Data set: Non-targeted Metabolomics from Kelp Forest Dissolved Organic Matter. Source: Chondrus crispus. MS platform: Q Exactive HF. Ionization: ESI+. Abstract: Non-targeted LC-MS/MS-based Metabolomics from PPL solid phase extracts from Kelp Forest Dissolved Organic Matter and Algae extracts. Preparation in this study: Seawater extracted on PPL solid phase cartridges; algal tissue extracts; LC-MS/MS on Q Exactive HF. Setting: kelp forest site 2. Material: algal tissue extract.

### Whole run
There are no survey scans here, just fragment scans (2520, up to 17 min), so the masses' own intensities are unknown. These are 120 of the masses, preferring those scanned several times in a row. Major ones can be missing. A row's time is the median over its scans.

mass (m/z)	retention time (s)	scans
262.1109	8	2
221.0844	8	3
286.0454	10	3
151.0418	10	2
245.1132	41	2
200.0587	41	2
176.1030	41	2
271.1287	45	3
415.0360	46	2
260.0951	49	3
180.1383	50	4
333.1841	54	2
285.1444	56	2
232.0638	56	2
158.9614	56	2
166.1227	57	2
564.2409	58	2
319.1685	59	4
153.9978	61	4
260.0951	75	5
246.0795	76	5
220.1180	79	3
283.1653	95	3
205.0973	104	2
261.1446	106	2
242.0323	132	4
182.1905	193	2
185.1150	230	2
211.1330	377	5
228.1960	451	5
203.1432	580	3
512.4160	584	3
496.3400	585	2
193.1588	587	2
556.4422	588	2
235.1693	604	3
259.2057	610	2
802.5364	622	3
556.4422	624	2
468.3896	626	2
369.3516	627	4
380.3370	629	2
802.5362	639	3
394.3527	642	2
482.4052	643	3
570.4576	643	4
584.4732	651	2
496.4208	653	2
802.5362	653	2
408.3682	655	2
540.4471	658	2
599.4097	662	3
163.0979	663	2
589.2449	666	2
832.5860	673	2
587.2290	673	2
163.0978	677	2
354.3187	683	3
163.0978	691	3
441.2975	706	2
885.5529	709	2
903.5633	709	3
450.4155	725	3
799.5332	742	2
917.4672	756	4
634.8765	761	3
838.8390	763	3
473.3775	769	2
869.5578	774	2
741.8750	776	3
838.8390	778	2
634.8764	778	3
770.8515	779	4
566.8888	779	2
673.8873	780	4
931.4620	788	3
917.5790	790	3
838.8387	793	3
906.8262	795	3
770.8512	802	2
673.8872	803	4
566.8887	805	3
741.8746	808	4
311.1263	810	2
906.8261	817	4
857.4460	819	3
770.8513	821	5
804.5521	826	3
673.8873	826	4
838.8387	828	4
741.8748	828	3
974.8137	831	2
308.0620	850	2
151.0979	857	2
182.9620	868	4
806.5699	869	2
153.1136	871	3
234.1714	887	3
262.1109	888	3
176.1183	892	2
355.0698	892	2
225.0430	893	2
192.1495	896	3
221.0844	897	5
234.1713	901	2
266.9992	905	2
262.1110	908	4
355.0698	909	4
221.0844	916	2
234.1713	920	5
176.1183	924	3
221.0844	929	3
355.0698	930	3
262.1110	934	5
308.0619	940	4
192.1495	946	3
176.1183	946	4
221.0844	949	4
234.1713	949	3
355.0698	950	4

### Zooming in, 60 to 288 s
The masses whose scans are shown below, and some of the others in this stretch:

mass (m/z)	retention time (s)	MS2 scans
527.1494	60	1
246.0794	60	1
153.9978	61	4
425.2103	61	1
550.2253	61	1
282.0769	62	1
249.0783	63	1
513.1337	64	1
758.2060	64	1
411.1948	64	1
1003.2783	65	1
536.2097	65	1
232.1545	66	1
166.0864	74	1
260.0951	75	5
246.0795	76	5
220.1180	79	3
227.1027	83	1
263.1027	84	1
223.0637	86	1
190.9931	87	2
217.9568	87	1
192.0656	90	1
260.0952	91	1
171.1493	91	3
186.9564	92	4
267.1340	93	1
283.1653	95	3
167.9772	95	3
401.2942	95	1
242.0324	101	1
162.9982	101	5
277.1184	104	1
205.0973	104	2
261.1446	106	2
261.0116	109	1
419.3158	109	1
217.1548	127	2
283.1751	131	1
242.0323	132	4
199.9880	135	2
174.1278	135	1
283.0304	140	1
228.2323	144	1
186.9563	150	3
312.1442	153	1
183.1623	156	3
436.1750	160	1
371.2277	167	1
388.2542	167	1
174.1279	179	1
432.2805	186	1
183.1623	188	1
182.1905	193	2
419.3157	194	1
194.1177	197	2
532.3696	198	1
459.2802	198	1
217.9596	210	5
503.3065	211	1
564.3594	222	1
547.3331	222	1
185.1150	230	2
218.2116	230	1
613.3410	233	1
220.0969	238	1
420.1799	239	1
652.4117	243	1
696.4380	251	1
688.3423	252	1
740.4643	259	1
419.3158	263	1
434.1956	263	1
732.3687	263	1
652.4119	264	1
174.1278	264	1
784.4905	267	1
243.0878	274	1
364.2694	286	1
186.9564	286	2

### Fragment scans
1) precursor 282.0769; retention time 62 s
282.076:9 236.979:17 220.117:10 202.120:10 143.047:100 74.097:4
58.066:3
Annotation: Likely formula C11H17NO4S ([M+Na]+, ion C11H17NNaO4S+). Class: Organic sulfuric acids and derivatives. Another ion of the same compound would help confirm this.
Peak assignments:
74.097 C4H12N+
143.047 C8H8NaO+
202.120 C11H17NNaO+
282.076 C11H17NNaO4S+ precursor

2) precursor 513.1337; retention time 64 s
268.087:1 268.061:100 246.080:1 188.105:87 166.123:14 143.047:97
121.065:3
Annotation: Likely formula C10H15NO4S ([2M+Na]+, ion C20H30N2NaO8S2+). Another ion of the same compound would help confirm this.
Peak assignments:
143.047 C8H8NaO+
166.123 C10H16NO+
188.105 C10H15NNaO+

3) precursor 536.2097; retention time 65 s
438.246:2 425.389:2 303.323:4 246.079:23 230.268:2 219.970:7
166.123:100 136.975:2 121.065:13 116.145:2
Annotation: Low-mass fragments fit 166.123 C10H16NO+, 121.065 C8H9O+.

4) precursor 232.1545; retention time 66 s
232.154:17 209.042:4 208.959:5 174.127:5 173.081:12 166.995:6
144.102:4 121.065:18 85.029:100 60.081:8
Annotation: CAR 4:0, C11H21NO4, [M+H]+; acylcarnitine by its class-specific fragments.
Peak assignments:
60.081 C3H10N+
85.029 C4H5O2+
121.065 C8H9O+
144.102 C7H14NO2+
173.081 C8H13O4+
232.154 C11H22NO4+ precursor

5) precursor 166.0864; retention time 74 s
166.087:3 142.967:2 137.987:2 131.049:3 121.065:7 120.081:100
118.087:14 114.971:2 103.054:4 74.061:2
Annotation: [M+H]+ of C9H11NO2: Phenylalanine, NC(Cc1ccccc1)C(=O)O. Class: Carboxylic acids and derivatives.
Chance of each structure for C9H11NO2 [M+H]+:
Phenylalanine, NC(Cc1ccccc1)C(=O)O: 0.91
other: 0.09
Peak assignments:
120.081 C8H10N+ phenylalanine immonium
121.065 C8H9O+
166.087 C9H12NO2+ precursor

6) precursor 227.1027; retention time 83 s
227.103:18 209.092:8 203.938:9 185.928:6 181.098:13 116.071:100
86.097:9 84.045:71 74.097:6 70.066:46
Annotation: PyroGlu-Pro, C10H14N2O4, [M+H]+, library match (level 2). SMILES O=C1CCC(C(=O)N2CCCC2C(=O)O)N1.
Peak assignments:
70.066 C4H8N+ pyrrolinium (proline/pyrrolidine immonium)
84.045 C4H6NO+ from *C1CCC(=O)N1
116.071 C5H10NO2+
181.098 C9H13N2O2+
209.092 C10H13N2O3+
227.103 C10H15N2O4+ precursor

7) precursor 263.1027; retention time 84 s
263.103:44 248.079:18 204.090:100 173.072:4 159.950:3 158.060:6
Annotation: Likely formula C13H14N2O4 ([M+H]+, ion C13H15N2O4+).
Peak assignments:
158.060 C10H8NO+
173.072 C10H9N2O+
204.090 C11H12N2O2+•
263.103 C13H15N2O4+ precursor

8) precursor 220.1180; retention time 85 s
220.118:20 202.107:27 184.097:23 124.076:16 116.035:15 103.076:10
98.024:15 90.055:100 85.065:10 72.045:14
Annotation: Neutral formula C9H17NO5 ([M+H]+); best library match pantothenic acid, SMILES C(O)C(C)(C)C(O)C(=O)NCCC(=O)O. Compound class: Organic oxygen compounds > Organooxygen compounds.
Peak assignments:
72.045 C3H6NO+
85.065 C5H9O+
90.055 C3H8NO2+
98.024 C4H4NO2+
103.076 C5H11O2+ from *C(O)C(C)(C)CO
116.035 C4H6NO3+ from *C(=O)NCCC(=O)O
124.076 C7H10NO+
184.097 C9H14NO3+
202.107 C9H16NO4+
220.118 C9H18NO5+ precursor

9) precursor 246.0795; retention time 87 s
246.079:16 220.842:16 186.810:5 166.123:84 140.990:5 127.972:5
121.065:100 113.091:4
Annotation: Likely formula C10H15NO4S ([M+H]+, ion C10H16NO4S+).
Peak assignments:
121.065 C8H9O+
166.123 C10H16NO+
246.079 C10H16NO4S+ precursor

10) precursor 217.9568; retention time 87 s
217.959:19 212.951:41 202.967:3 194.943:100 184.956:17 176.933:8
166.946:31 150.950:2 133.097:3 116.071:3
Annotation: Reads as inorganic or metal-containing ion.

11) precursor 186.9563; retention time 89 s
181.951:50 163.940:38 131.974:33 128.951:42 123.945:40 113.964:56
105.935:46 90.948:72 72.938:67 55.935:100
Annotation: Reads as inorganic or metal-containing ion.

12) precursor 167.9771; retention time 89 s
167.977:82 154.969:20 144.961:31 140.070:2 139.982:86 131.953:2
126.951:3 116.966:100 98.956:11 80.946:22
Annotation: Reads as inorganic or metal-containing ion.

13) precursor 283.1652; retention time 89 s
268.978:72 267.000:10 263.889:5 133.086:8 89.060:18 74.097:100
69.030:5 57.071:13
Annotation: Tentative composition C14H23N2O4+. Another ion of the same compound would help confirm this.
Peak assignments:
57.071 C4H9+
74.097 C4H12N+

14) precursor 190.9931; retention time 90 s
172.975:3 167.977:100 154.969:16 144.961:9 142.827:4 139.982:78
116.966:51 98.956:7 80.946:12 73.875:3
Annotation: Reads as inorganic or metal-containing ion.

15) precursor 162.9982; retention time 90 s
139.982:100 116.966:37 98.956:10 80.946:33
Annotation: Reads as inorganic or metal-containing ion.

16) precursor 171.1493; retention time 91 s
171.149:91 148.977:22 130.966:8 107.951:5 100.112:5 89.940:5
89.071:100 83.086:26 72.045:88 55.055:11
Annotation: Likely formula C9H18N2O ([M+H]+, ion C9H19N2O+).
Chance of each structure for C9H18N2O [M+H]+:
3-Cyclohexyl-1,1-dimethylurea, CN(C)C(=O)NC1CCCCC1: 0.14
other: 0.86
Peak assignments:
55.055 C4H7+
72.045 C3H6NO+
83.086 C6H11+
89.071 C3H9N2O+
100.112 C6H14N+
171.149 C9H19N2O+ precursor

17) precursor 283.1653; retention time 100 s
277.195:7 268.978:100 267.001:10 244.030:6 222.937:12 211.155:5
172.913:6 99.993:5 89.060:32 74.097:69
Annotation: Tentative composition C14H23N2O4+. Another ion of the same compound would help confirm this. Much of the strong signal is not assigned to this ion.

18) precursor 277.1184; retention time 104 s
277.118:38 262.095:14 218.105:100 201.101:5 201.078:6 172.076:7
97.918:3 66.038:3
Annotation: Likely formula C14H16N2O4 ([M+H]+, ion C14H17N2O4+).
Peak assignments:
172.076 C11H10NO+
218.105 C12H14N2O2+•
262.095 C13H14N2O4+•
277.118 C14H17N2O4+ precursor

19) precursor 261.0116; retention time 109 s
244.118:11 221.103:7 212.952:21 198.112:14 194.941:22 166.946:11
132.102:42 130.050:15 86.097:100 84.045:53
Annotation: Unknown.

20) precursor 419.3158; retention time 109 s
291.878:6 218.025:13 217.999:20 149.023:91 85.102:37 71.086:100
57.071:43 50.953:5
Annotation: Likely formula C26H42O4 ([M+H]+, ion C26H43O4+). Class: Benzene and substituted derivatives.
Peak assignments:
57.071 C4H9+
71.086 C5H11+
85.102 C6H13+
149.023 C8H5O3+

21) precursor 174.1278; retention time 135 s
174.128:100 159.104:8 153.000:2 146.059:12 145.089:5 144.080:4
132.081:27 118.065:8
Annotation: [M+H]+ of C12H15N, probably 2,2,4-Trimethyl-1,2-dihydroquinoline, CC1=CC(C)(C)Nc2ccccc21.
Chance of each structure for C12H15N [M+H]+:
2,2,4-Trimethyl-1,2-dihydroquinoline, CC1=CC(C)(C)Nc2ccccc21: 0.75
other: 0.25
Peak assignments:
118.065 C8H8N+
132.081 C9H10N+
144.080 C10H10N+
145.089 C10H11N+•
159.104 C11H13N+•
174.128 C12H16N+ precursor

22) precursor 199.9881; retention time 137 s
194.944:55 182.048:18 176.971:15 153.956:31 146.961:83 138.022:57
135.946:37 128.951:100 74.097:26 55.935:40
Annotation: Reads as inorganic or metal-containing ion.

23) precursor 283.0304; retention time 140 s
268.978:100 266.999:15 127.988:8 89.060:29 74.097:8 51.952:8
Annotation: Low-mass fragments fit 74.097 C4H12N+.

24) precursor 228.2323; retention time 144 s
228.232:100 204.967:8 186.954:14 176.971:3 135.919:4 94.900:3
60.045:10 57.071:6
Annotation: Tentative composition C14H30NO+.

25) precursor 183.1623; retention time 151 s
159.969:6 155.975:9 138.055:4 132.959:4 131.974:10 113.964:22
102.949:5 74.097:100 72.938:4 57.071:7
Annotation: Low-mass fragments fit 74.097 C4H12N+.

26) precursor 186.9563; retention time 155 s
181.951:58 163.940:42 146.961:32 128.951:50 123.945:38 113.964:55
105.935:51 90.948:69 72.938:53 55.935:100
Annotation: Reads as inorganic or metal-containing ion.

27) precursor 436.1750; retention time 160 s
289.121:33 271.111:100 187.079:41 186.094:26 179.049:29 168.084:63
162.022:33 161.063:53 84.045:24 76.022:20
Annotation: Low-mass fragments fit 84.045 C4H6NO+.

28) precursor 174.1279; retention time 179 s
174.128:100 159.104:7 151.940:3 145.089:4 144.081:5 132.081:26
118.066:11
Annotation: [M+H]+ of C12H15N, probably 2,2,4-Trimethyl-1,2-dihydroquinoline, CC1=CC(C)(C)Nc2ccccc21.
Chance of each structure for C12H15N [M+H]+:
2,2,4-Trimethyl-1,2-dihydroquinoline, CC1=CC(C)(C)Nc2ccccc21: 0.82
other: 0.18
Peak assignments:
118.066 C8H8N+
132.081 C9H10N+
144.081 C10H10N+
145.089 C10H11N+•
159.104 C11H13N+•
174.128 C12H16N+ precursor

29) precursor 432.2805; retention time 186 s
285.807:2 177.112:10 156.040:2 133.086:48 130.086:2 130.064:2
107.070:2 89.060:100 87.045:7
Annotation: [M+NH4]+ of C18H38O10, probably Nonaethylene glycol, OCCOCCOCCOCCOCCOCCOCCOCCOCCO.
Chance of each structure for C18H38O10 [M+NH4]+:
Nonaethylene glycol, OCCOCCOCCOCCOCCOCCOCCOCCOCCO: 0.86
other: 0.14
Peak assignments:
87.045 C4H7O2+
89.060 C4H9O2+ from *CCOCCO
133.086 C6H13O3+ from *CCOCCOCCO
177.112 C8H17O4+ from *CCOCCOCCOCCO

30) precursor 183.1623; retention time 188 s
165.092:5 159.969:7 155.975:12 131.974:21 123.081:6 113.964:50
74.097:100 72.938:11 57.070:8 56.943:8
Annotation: Low-mass fragments fit 74.097 C4H12N+.

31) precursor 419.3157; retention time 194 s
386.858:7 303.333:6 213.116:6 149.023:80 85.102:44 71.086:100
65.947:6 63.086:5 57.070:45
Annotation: Likely formula C26H42O4 ([M+H]+, ion C26H43O4+).
Peak assignments:
57.070 C4H9+
71.086 C5H11+
85.102 C6H13+
149.023 C8H5O3+

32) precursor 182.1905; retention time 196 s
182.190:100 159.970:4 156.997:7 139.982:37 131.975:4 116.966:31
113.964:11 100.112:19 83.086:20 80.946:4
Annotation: Composition C12H24N+; not identified further.

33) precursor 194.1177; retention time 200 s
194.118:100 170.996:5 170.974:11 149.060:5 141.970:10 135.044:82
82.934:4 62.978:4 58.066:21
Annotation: Tentatively (4-carboxyphenyl)methyl-trimethylazanium, C[N+](C)(C)Cc1ccc(C(=O)O)cc1 (C11H16NO2, [M]+).
Chance of each structure for C11H16NO2 [M]+:
(4-carboxyphenyl)methyl-trimethylazanium, C[N+](C)(C)Cc1ccc(C(=O)O)cc1: 0.55
(3-carboxyphenyl)methyl-trimethylazanium, C[N+](C)(C)Cc1cccc(C(=O)O)c1: 0.06
other: 0.39
Peak assignments:
58.066 C3H8N+
135.044 C8H7O2+
149.060 C9H9O2+
194.118 C11H16NO2+ precursor

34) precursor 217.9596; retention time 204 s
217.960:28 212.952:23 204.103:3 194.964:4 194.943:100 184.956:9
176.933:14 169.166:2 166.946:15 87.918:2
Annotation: Reads as inorganic or metal-containing ion.

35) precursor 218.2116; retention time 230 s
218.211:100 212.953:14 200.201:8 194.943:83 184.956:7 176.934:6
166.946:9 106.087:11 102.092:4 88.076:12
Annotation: Likely formula C12H24O2 ([M+NH4]+, ion C12H28NO2+).

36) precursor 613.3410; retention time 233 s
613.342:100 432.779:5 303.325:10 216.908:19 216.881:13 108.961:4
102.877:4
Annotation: Composition C26H54NaO14+; not identified further. Another ion of the same compound would help confirm this.

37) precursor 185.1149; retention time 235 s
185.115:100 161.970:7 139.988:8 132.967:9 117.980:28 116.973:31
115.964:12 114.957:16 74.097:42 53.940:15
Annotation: Reads as inorganic or metal-containing ion.

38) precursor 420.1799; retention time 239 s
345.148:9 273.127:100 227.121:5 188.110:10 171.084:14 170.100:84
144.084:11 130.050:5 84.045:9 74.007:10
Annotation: Low-mass fragments fit 130.050 C5H8NO3+, 84.045 C4H6NO+.

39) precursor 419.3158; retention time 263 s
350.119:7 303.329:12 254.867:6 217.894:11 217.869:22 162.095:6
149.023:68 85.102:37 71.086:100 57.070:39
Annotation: Likely formula C26H42O4 ([M+H]+, ion C26H43O4+).
Peak assignments:
57.070 C4H9+
71.086 C5H11+
85.102 C6H13+
149.023 C8H5O3+

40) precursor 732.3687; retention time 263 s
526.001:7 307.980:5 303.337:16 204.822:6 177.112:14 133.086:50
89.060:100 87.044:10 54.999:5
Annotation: Tentatively O=S(=O)(O)OCCOCCOCCOCCOCCOCCOCCOCCOCCOCCOCCOCCOCCOCCO (C28H58O18S, [M+NH4]+).
Chance of each structure for C28H58O18S [M+NH4]+:
O=S(=O)(O)OCCOCCOCCOCCOCCOCCOCCOCCOCCOCCOCCOCCOCCOCCO: 0.66
other: 0.34
Peak assignments:
87.044 C4H7O2+
89.060 C4H9O2+
133.086 C6H13O3+
177.112 C8H17O4+

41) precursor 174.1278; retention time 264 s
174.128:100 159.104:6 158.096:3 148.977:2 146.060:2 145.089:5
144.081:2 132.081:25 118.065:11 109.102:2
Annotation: [M+H]+ of C12H15N, probably 2,2,4-Trimethyl-1,2-dihydroquinoline, CC1=CC(C)(C)Nc2ccccc21.
Chance of each structure for C12H15N [M+H]+:
2,2,4-Trimethyl-1,2-dihydroquinoline, CC1=CC(C)(C)Nc2ccccc21: 0.80
other: 0.20
Peak assignments:
109.102 C8H13+
118.065 C8H8N+
132.081 C9H10N+
144.081 C10H10N+
145.089 C10H11N+•
158.096 C11H12N+
159.104 C11H13N+•
174.128 C12H16N+ precursor

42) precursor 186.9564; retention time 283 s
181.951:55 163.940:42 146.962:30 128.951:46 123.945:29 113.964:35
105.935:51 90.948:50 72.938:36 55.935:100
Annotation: Reads as inorganic or metal-containing ion.

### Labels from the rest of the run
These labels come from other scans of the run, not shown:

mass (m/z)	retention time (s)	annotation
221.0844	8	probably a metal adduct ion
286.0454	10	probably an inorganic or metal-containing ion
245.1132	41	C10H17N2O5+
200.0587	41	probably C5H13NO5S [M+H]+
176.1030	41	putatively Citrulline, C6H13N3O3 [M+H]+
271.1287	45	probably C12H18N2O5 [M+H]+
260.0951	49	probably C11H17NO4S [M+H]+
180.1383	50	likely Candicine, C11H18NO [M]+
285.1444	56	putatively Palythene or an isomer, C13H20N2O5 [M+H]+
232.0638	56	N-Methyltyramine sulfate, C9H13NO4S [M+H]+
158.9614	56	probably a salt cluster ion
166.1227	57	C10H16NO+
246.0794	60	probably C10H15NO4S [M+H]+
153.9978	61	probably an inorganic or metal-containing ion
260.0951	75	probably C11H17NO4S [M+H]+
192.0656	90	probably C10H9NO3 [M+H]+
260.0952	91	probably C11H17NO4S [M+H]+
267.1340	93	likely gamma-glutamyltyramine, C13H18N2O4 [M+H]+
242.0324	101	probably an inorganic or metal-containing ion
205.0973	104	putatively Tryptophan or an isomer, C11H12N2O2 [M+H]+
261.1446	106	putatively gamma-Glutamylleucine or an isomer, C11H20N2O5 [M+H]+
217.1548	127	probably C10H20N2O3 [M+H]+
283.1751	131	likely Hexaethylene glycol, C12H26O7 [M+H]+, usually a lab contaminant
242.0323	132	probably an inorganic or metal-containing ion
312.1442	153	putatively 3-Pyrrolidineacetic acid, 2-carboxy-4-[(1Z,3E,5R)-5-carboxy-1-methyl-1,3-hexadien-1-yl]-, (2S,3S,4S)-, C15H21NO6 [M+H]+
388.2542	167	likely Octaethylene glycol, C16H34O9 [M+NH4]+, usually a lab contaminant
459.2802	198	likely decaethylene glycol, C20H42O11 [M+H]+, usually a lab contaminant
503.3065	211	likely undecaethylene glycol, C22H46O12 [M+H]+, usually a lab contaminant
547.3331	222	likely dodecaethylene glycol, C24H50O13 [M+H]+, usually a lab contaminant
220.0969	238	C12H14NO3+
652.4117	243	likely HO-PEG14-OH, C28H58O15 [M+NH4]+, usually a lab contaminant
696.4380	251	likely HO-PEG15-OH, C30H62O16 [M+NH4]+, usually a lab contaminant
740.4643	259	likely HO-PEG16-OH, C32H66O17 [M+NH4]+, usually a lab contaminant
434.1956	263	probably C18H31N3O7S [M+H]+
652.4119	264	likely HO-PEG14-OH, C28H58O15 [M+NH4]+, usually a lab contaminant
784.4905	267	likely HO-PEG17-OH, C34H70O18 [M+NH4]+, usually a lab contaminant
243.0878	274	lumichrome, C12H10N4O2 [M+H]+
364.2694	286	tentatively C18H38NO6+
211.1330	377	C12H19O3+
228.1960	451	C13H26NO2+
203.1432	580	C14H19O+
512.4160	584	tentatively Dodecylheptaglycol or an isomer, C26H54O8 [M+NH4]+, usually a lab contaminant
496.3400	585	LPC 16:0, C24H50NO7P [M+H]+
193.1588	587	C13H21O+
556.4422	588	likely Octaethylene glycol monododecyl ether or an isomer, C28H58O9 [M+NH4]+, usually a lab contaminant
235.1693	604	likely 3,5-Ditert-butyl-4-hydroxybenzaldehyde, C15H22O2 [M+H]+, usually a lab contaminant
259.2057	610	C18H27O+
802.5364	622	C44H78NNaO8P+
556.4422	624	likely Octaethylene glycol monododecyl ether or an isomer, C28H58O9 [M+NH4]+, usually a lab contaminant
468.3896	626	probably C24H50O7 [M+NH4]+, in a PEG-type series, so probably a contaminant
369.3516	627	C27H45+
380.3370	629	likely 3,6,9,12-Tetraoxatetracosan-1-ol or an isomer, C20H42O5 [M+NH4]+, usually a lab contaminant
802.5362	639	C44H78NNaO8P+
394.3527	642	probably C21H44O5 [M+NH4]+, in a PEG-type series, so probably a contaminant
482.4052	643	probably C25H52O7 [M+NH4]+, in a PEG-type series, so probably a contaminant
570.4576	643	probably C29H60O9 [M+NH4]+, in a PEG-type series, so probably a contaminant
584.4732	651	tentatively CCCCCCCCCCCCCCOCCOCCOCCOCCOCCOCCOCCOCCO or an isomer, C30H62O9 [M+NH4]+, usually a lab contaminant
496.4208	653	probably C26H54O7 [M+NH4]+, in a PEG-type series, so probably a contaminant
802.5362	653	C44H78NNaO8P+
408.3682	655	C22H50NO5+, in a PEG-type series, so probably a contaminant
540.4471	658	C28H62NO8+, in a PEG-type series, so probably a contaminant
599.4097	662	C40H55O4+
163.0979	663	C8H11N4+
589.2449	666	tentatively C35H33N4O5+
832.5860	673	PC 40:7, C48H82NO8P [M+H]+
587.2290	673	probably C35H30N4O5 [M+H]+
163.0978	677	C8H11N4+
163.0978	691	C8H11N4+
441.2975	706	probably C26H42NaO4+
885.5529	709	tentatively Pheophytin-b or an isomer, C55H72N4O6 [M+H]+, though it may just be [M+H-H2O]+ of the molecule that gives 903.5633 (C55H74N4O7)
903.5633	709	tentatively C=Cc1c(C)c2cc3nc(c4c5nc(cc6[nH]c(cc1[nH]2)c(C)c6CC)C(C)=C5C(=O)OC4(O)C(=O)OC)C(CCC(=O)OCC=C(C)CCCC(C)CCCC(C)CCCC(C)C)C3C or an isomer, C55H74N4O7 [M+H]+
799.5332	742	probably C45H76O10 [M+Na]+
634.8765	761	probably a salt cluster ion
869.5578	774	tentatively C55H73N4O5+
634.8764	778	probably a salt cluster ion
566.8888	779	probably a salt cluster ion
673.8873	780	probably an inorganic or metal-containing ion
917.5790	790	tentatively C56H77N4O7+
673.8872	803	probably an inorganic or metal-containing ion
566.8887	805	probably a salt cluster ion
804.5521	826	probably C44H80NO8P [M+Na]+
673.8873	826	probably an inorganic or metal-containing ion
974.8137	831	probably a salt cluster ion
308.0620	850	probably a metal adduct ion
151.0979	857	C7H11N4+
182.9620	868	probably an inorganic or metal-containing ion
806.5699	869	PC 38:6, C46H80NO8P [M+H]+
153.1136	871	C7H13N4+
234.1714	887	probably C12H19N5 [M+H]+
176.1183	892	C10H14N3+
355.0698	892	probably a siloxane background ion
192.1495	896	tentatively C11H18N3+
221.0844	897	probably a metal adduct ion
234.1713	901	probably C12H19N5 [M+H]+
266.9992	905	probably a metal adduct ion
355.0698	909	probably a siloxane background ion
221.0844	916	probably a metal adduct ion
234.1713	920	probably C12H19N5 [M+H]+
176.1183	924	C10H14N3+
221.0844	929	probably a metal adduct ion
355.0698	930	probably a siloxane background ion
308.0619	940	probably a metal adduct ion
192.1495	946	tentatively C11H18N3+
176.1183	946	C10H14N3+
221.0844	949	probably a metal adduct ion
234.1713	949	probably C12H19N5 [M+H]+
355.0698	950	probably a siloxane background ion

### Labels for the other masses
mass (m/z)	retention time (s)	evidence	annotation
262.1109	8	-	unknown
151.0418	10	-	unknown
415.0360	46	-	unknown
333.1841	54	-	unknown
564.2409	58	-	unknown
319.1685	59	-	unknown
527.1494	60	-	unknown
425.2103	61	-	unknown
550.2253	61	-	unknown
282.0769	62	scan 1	probably C11H17NO4S [M+Na]+
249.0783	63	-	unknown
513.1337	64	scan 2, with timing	probably [2M+Na]+ of the molecule that gives 246.0794 (C10H15NO4S)
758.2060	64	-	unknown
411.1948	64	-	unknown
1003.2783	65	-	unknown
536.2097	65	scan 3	unknown
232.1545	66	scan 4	CAR 4:0, C11H21NO4 [M+H]+
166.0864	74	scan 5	Phenylalanine, C9H11NO2 [M+H]+
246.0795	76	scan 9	probably C10H15NO4S [M+H]+
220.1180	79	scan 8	putatively pantothenic acid, C9H17NO5 [M+H]+
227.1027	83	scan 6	putatively PyroGlu-Pro, C10H14N2O4 [M+H]+
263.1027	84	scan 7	probably C13H14N2O4 [M+H]+
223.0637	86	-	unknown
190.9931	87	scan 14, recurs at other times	probably an inorganic or metal-containing ion (perhaps background, or a peak's tail)
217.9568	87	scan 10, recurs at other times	probably an inorganic or metal-containing ion (perhaps background, or a peak's tail)
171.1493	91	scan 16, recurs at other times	probably C9H18N2O [M+H]+ (perhaps background, or a peak's tail)
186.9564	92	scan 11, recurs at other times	probably an inorganic or metal-containing ion (perhaps background, or a peak's tail)
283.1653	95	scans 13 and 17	tentatively C14H23N2O4+
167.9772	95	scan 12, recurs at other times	probably an inorganic or metal-containing ion (perhaps background, or a peak's tail)
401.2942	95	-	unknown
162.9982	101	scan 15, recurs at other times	probably an inorganic or metal-containing ion (perhaps background, or a peak's tail)
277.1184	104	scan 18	probably C14H16N2O4 [M+H]+
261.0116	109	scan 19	unknown
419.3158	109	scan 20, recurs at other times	probably C26H42O4 [M+H]+ (perhaps background, or a peak's tail)
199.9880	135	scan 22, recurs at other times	probably an inorganic or metal-containing ion (perhaps background, or a peak's tail)
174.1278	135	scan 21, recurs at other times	likely 2,2,4-Trimethyl-1,2-dihydroquinoline, C12H15N [M+H]+, usually a lab contaminant (perhaps background, or a peak's tail)
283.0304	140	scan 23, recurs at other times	unknown (perhaps background, or a peak's tail)
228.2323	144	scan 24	tentatively C14H30NO+
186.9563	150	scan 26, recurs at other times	probably an inorganic or metal-containing ion (perhaps background, or a peak's tail)
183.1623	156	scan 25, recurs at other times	unknown (perhaps background, or a peak's tail)
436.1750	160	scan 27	unknown
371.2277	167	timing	probably [M+H]+ of the molecule that gives 388.2542 (likely Octaethylene glycol), usually a lab contaminant
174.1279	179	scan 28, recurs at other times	likely 2,2,4-Trimethyl-1,2-dihydroquinoline, C12H15N [M+H]+, usually a lab contaminant (perhaps background, or a peak's tail)
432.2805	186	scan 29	likely Nonaethylene glycol, C18H38O10 [M+NH4]+, usually a lab contaminant
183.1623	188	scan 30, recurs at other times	unknown (perhaps background, or a peak's tail)
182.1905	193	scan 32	probably C12H24N+
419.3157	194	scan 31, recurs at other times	probably C26H42O4 [M+H]+ (perhaps background, or a peak's tail)
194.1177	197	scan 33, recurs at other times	tentatively (4-carboxyphenyl)methyl-trimethylazanium, C11H16NO2 [M]+, usually a lab contaminant (perhaps background, or a peak's tail)
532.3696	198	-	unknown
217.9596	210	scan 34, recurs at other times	probably an inorganic or metal-containing ion (perhaps background, or a peak's tail)
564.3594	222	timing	probably [M+NH4]+ of the molecule that gives 547.3331 (likely dodecaethylene glycol), usually a lab contaminant
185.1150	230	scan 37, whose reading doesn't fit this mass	unknown
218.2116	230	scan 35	probably C12H24O2 [M+NH4]+
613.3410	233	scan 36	probably C26H54NaO14+
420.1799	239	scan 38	unknown
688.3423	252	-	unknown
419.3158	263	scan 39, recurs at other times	probably C26H42O4 [M+H]+ (perhaps background, or a peak's tail)
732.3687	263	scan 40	tentatively O=S(=O)(O)OCCOCCOCCOCCOCCOCCOCCOCCOCCOCCOCCOCCOCCOCCO, C28H58O18S [M+NH4]+, usually a lab contaminant
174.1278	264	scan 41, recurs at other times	likely 2,2,4-Trimethyl-1,2-dihydroquinoline, C12H15N [M+H]+, usually a lab contaminant (perhaps background, or a peak's tail)
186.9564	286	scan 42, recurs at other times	probably an inorganic or metal-containing ion (perhaps background, or a peak's tail)
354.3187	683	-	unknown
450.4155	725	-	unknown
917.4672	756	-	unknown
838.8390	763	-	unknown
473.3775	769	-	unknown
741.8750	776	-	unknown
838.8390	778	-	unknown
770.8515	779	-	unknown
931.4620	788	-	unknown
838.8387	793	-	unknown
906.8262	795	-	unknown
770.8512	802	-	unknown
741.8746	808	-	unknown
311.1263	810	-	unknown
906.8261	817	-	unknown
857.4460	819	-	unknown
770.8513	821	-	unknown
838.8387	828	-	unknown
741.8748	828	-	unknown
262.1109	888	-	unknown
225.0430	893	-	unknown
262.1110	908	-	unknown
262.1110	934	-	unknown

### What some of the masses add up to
- At 60 s, 2 masses probably come from one molecule, C10H15NO4S: 246.0794 [M+H]+ and 513.1337 [2M+Na]+.
- At 167 s, 2 masses probably come from one molecule, likely Octaethylene glycol (C16H34O9), usually a lab contaminant: 388.2542 [M+NH4]+ and 371.2277 [M+H]+.
- At 222 s, 2 masses probably come from one molecule, likely dodecaethylene glycol (C24H50O13), usually a lab contaminant: 547.3331 [M+H]+ and 564.3594 [M+NH4]+.